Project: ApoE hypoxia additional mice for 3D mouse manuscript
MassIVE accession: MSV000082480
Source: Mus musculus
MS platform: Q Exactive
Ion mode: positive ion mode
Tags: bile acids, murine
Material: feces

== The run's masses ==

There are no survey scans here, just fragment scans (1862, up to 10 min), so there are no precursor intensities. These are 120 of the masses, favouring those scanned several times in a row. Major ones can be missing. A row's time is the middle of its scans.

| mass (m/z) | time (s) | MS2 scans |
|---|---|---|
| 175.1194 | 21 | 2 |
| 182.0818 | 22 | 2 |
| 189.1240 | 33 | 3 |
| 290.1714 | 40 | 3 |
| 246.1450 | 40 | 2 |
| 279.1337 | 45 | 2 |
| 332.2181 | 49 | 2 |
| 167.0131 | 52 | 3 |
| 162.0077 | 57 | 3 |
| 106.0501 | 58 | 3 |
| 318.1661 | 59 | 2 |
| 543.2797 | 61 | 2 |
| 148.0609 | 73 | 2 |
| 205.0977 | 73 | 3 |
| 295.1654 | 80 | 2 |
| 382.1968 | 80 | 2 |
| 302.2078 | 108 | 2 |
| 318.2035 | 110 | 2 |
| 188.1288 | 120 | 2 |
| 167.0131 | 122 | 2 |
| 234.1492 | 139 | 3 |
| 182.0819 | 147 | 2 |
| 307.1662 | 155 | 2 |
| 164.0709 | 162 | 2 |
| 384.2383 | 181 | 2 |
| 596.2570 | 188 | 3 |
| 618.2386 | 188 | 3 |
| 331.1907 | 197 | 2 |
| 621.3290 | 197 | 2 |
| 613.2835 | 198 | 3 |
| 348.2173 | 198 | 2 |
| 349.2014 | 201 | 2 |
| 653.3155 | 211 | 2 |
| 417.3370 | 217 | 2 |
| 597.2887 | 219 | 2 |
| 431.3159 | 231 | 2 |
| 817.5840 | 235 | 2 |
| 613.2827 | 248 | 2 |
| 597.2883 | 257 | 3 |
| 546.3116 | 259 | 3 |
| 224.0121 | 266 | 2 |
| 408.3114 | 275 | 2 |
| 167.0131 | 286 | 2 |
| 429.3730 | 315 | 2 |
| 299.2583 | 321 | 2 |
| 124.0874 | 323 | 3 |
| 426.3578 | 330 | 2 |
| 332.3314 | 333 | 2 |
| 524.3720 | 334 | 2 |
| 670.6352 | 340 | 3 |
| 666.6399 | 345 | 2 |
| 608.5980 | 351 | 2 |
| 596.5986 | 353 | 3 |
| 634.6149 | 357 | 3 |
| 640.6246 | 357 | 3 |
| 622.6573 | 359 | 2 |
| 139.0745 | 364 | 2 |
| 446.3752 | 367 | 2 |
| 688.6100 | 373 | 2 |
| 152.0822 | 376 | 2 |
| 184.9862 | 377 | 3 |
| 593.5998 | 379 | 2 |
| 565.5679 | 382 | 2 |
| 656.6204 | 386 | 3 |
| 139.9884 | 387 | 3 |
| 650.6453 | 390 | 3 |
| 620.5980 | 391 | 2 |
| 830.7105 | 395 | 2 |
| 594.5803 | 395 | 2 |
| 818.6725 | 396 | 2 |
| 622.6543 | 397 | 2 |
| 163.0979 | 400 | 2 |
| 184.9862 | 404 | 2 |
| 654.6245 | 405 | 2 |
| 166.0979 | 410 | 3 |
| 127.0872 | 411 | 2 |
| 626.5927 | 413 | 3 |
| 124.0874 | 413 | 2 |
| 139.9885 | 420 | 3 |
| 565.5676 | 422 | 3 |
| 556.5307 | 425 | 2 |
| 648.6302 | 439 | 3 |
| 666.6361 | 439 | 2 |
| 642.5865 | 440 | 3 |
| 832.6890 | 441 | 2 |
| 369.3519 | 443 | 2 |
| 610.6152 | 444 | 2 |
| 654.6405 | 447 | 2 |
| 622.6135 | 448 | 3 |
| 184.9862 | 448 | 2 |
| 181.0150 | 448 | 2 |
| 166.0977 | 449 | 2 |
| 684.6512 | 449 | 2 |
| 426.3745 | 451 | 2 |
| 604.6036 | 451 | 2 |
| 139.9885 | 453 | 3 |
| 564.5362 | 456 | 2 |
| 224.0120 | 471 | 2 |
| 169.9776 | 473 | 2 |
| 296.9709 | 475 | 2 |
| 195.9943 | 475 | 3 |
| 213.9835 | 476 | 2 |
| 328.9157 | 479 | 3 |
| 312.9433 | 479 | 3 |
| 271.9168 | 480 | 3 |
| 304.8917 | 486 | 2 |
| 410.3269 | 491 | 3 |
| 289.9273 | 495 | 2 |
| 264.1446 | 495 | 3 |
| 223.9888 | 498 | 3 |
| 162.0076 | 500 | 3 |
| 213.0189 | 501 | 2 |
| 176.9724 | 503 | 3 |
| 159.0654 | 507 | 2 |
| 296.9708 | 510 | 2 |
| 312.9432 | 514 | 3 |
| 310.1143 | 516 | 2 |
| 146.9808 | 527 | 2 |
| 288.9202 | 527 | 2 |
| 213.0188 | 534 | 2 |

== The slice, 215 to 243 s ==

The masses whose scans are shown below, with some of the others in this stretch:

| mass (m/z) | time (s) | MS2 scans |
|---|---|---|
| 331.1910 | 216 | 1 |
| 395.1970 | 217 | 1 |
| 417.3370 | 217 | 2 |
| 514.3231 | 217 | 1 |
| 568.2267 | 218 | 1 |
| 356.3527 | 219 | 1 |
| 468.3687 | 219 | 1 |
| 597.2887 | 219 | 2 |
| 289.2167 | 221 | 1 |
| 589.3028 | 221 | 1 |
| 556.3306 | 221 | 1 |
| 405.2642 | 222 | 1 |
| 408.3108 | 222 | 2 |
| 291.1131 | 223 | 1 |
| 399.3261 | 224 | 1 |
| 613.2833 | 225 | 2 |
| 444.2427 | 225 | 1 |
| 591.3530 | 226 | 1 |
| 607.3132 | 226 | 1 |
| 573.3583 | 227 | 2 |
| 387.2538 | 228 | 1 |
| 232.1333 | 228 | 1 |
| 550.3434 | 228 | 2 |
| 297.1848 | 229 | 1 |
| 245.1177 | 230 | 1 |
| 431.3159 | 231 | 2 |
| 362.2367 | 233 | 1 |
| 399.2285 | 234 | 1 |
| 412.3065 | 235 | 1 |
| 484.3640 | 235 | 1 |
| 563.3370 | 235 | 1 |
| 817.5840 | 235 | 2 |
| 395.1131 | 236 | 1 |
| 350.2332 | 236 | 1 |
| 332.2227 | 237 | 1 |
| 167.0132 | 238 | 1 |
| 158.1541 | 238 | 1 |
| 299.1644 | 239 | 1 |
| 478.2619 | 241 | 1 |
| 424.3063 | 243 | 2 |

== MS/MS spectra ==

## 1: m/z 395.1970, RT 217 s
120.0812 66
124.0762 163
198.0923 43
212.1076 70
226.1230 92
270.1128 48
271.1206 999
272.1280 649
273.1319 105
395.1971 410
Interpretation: Ion formula probably C23H27N2O4+. Confidence 0.81.

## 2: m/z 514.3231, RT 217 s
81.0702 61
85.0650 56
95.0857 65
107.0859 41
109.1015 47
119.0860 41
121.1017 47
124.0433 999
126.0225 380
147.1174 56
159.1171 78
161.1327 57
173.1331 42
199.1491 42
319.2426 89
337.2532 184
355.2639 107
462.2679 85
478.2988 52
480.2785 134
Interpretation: Assigned product ions: 126.0225 C2H8NO3S+, 124.0433 C3H10NO2S+. Ion formula probably C27H48NO6S+. Confidence 0.66.
Chance of each structure for C27H47NO6S [M+H]+: CC(CCC(=O)NCCS(C)(=O)=O)C1CCC2C3C(O)C(O)C4CC(O)CCC4(C)C3CCC12C (in silico), p=0.12; something else, p=0.88

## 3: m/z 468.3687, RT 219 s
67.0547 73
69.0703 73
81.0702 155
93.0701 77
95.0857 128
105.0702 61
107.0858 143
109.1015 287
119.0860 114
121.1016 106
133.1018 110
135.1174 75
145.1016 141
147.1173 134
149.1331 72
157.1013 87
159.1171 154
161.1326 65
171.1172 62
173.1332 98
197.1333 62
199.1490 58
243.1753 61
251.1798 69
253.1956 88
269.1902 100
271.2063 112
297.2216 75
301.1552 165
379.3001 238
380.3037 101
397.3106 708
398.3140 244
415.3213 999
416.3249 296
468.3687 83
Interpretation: Assigned ions: 415.3213 C27H43O3+, 397.3106 C27H41O2+, 109.1015 C8H13+. Likely formula C27H46O5 ([M+NH4]+, ion C27H50NO5+). Confidence 0.94. Class: Steroids and steroid derivatives.

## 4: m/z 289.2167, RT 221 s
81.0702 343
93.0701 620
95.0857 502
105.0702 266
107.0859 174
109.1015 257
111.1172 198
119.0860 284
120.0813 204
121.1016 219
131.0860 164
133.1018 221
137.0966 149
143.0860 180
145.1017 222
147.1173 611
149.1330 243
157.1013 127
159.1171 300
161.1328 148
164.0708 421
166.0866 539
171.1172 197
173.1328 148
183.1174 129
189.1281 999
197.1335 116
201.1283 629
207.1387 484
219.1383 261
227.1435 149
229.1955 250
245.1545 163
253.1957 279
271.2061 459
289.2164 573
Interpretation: Assigned product ions: 201.1283 C14H17O+, 189.1281 C13H17O+, 93.0701 C7H9+. The ion is best explained as C19H29O2+.

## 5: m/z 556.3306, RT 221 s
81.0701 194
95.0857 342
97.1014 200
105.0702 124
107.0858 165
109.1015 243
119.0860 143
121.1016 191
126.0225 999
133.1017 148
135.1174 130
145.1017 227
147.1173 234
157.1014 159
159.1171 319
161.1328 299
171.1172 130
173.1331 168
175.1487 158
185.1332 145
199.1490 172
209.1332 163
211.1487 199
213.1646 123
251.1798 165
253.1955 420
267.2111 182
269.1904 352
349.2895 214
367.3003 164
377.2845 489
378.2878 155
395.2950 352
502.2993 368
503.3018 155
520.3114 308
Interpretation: Assigned ions: 395.2950 C27H39O2+, 377.2845 C27H37O+, 269.1904 C19H25O+, 126.0225 C2H8NO3S+. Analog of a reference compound (CC(CCC(=O)NCCS(=O)(=O)O)C1CCC2C3CCC4CC(=O)CCC4(C)C3CC(O)C12C); mass difference +58.0419, +C3H6O. 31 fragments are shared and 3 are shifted. That gives C29H49NO7S ([M+H]+). Treat the relationship as a lead only.

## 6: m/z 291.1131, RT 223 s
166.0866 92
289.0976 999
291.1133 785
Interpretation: C18H15N2O2+ fits the precursor's mass; [M+H]+ of C18H14N2O2. Structure not assigned.

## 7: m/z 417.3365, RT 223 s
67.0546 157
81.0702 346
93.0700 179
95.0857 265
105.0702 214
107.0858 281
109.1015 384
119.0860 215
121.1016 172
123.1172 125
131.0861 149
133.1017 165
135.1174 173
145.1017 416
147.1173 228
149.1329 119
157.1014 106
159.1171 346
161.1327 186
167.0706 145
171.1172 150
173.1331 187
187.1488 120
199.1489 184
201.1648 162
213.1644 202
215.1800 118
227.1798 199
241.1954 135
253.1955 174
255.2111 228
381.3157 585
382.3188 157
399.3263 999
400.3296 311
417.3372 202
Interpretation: Assigned ions: 399.3263 C27H43O2+, 381.3157 C27H41O+, 145.1017 C11H13+, 109.1015 C8H13+. Composition C27H45O3+; not identified further. Confidence 1.00. Class: Steroids and steroid derivatives.

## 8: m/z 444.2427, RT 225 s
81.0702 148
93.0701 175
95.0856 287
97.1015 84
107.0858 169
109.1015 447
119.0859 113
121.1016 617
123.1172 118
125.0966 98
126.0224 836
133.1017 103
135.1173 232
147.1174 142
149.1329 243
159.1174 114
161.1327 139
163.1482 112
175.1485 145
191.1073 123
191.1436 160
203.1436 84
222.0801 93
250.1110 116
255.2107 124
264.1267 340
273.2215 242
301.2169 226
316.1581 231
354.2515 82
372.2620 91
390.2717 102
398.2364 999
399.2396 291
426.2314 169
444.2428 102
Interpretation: Fragments: 398.2364 C21H36NO4S+, 126.0224 C2H8NO3S+, 121.1016 C9H13+. Likely formula C22H37NO6S ([M+H]+, ion C22H38NO6S+). Confidence 0.86. Class: Prenol lipids.

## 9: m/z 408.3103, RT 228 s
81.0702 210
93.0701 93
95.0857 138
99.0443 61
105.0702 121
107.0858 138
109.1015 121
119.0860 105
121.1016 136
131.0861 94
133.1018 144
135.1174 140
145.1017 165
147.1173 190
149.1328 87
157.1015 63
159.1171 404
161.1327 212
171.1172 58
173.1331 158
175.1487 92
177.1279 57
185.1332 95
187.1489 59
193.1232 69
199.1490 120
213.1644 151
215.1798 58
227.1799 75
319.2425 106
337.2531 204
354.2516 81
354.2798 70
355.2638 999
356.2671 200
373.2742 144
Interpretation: Assigned ions: 355.2638 C24H35O2+, 159.1171 C12H15+. Composition C24H42NO4+; not identified further. Confidence 1.00. Class: Steroids and steroid derivatives.
Chance of each structure for C24H38O4 [M+NH4]+: Apocholic acid, CC(CCC(=O)O)C1CCC2=C3CCC4CC(O)CCC4(C)C3CC(O)C21C, p=0.37; 7alpha-hydroxy-3-oxo-5beta-cholan-24-oate, CC(CCC(=O)O)C1CCC2C3C(O)CC4CC(=O)CCC4(C)C3CCC12C, p=0.07; something else, p=0.56

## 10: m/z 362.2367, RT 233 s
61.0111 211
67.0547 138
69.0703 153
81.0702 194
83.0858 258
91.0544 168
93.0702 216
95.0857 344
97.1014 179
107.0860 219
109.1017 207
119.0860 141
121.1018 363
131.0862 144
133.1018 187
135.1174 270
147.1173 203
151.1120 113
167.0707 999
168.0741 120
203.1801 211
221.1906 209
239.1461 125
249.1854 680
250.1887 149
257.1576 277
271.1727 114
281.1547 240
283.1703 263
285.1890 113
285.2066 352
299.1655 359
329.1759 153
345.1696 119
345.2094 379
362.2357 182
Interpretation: Fragments: 345.2094 C18H33O4S+, 249.1854 C16H25O2+, 167.0707 C9H11O3+, 121.1018 C9H13+. Ion formula probably C18H36NO4S+. Confidence 0.78.

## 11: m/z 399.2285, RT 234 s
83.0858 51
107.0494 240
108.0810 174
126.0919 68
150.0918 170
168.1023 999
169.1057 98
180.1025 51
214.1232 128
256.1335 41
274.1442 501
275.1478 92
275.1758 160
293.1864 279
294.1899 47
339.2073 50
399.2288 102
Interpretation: Likely formula C23H30N2O4 ([M+H]+, ion C23H31N2O4+). Confidence 0.83.

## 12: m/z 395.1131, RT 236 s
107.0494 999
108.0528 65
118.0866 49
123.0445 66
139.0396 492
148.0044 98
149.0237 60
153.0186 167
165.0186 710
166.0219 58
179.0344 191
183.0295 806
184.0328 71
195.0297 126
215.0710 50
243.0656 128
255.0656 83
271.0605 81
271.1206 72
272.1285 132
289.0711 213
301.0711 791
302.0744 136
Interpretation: Fragments: 301.0711 C16H13O6+, 183.0295 C8H7O5+, 165.0186 C8H5O4+, 107.0494 C7H7O+. Likely formula C22H18O7 ([M+H]+, ion C22H19O7+). Confidence 0.99. Class: Diarylheptanoids.
Chance of each structure for C22H18O7 [M+H]+: O=C1c2c(O)cc(O)c(Cc3ccccc3O)c2OC(c2ccc(O)cc2)C1O (in silico), p=0.11; Gericudranin E, O=C1c2c(cc(O)c(Cc3ccc(O)cc3)c2O)OC(c2ccc(O)cc2)C1O, p=0.04; O=C1c2c(cc(O)c(Cc3ccccc3O)c2O)OC(c2ccc(O)cc2)C1O (in silico), p=0.03; something else, p=0.82

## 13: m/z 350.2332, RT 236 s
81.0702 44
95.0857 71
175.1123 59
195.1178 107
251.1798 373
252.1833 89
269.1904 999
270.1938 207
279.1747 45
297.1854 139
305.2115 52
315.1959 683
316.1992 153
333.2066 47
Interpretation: Composition C20H32NO4+; not identified further. Confidence 1.00.

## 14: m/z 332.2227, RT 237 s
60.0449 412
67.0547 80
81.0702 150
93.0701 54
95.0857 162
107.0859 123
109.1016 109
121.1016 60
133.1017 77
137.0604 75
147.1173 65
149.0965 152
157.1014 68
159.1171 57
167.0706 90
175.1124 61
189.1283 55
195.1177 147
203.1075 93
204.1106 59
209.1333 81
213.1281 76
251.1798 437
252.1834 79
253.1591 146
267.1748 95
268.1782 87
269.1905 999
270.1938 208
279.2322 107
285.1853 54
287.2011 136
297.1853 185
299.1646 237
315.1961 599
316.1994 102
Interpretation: Fragment formulas: 315.1961 C20H27O3+, 297.1853 C20H25O2+, 269.1905 C19H25O+, 251.1798 C19H23+. Composition C20H30NO3+; not identified further. Confidence 1.00.

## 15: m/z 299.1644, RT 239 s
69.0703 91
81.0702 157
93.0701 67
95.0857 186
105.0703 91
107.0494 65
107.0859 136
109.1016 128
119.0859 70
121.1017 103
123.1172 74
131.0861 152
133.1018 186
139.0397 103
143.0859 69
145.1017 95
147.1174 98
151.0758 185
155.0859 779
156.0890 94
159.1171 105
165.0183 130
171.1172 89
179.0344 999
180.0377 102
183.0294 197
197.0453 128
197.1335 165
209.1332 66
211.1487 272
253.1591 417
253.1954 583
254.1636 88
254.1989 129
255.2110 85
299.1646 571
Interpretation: Mass differences fit CH2O2 to 253.1591. Fragments: 253.1591 C18H21O+, 211.1487 C16H19+, 155.0859 C12H11+. Composition C19H23O3+; not identified further. Confidence 0.97.

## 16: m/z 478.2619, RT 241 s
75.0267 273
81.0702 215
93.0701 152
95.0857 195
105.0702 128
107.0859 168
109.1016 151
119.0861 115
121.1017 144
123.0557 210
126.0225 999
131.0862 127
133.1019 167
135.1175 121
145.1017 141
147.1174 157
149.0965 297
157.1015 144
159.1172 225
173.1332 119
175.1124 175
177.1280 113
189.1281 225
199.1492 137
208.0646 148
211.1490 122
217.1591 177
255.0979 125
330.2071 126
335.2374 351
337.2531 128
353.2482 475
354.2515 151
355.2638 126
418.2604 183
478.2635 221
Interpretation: Fragments: 353.2482 C24H33O2+, 335.2374 C24H31O+, 159.1172 C12H15+, 149.0965 C10H13O+, 126.0225 C2H8NO3S+, 75.0267 C3H7S+. Ion formula probably C26H40NO5S+. Confidence 0.76. Class: Steroids and steroid derivatives.

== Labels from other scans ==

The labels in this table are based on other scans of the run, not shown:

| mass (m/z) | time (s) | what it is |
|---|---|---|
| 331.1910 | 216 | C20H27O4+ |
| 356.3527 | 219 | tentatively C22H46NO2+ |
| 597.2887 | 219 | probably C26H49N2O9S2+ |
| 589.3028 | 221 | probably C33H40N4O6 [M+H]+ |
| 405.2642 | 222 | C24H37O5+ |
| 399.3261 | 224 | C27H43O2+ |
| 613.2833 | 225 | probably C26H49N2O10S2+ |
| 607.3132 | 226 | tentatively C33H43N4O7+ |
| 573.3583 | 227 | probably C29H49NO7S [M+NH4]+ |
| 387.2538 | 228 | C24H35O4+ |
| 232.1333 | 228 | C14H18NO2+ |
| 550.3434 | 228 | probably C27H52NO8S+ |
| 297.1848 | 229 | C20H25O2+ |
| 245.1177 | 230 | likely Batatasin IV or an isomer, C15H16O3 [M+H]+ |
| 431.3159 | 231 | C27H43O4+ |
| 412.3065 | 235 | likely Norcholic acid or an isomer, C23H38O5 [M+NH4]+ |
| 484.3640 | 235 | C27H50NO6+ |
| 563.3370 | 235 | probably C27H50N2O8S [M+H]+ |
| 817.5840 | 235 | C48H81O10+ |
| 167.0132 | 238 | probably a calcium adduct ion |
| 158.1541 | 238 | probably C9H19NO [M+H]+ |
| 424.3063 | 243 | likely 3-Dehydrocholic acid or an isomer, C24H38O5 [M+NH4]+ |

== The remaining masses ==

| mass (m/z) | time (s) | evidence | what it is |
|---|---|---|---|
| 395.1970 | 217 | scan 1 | tentatively C23H27N2O4+ |
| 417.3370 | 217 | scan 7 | C27H45O3+ |
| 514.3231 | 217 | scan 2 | tentatively C27H48NO6S+ |
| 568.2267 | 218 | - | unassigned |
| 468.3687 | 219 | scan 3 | probably C27H46O5 [M+NH4]+ |
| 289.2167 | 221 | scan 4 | C19H29O2+ |
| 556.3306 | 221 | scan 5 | probably C29H49NO7S [M+H]+ |
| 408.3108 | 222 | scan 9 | C24H42NO4+ |
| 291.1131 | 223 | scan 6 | probably C18H14N2O2 [M+H]+ |
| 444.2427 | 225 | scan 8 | probably C22H37NO6S [M+H]+ |
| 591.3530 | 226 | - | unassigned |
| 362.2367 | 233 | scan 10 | tentatively C18H36NO4S+ |
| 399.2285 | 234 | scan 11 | probably C23H30N2O4 [M+H]+ |
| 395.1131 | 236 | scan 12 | probably C22H18O7 [M+H]+ |
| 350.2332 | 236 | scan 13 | C20H32NO4+ |
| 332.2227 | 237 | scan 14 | C20H30NO3+ |
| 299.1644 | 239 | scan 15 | C19H23O3+ |
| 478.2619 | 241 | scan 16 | tentatively C26H40NO5S+ |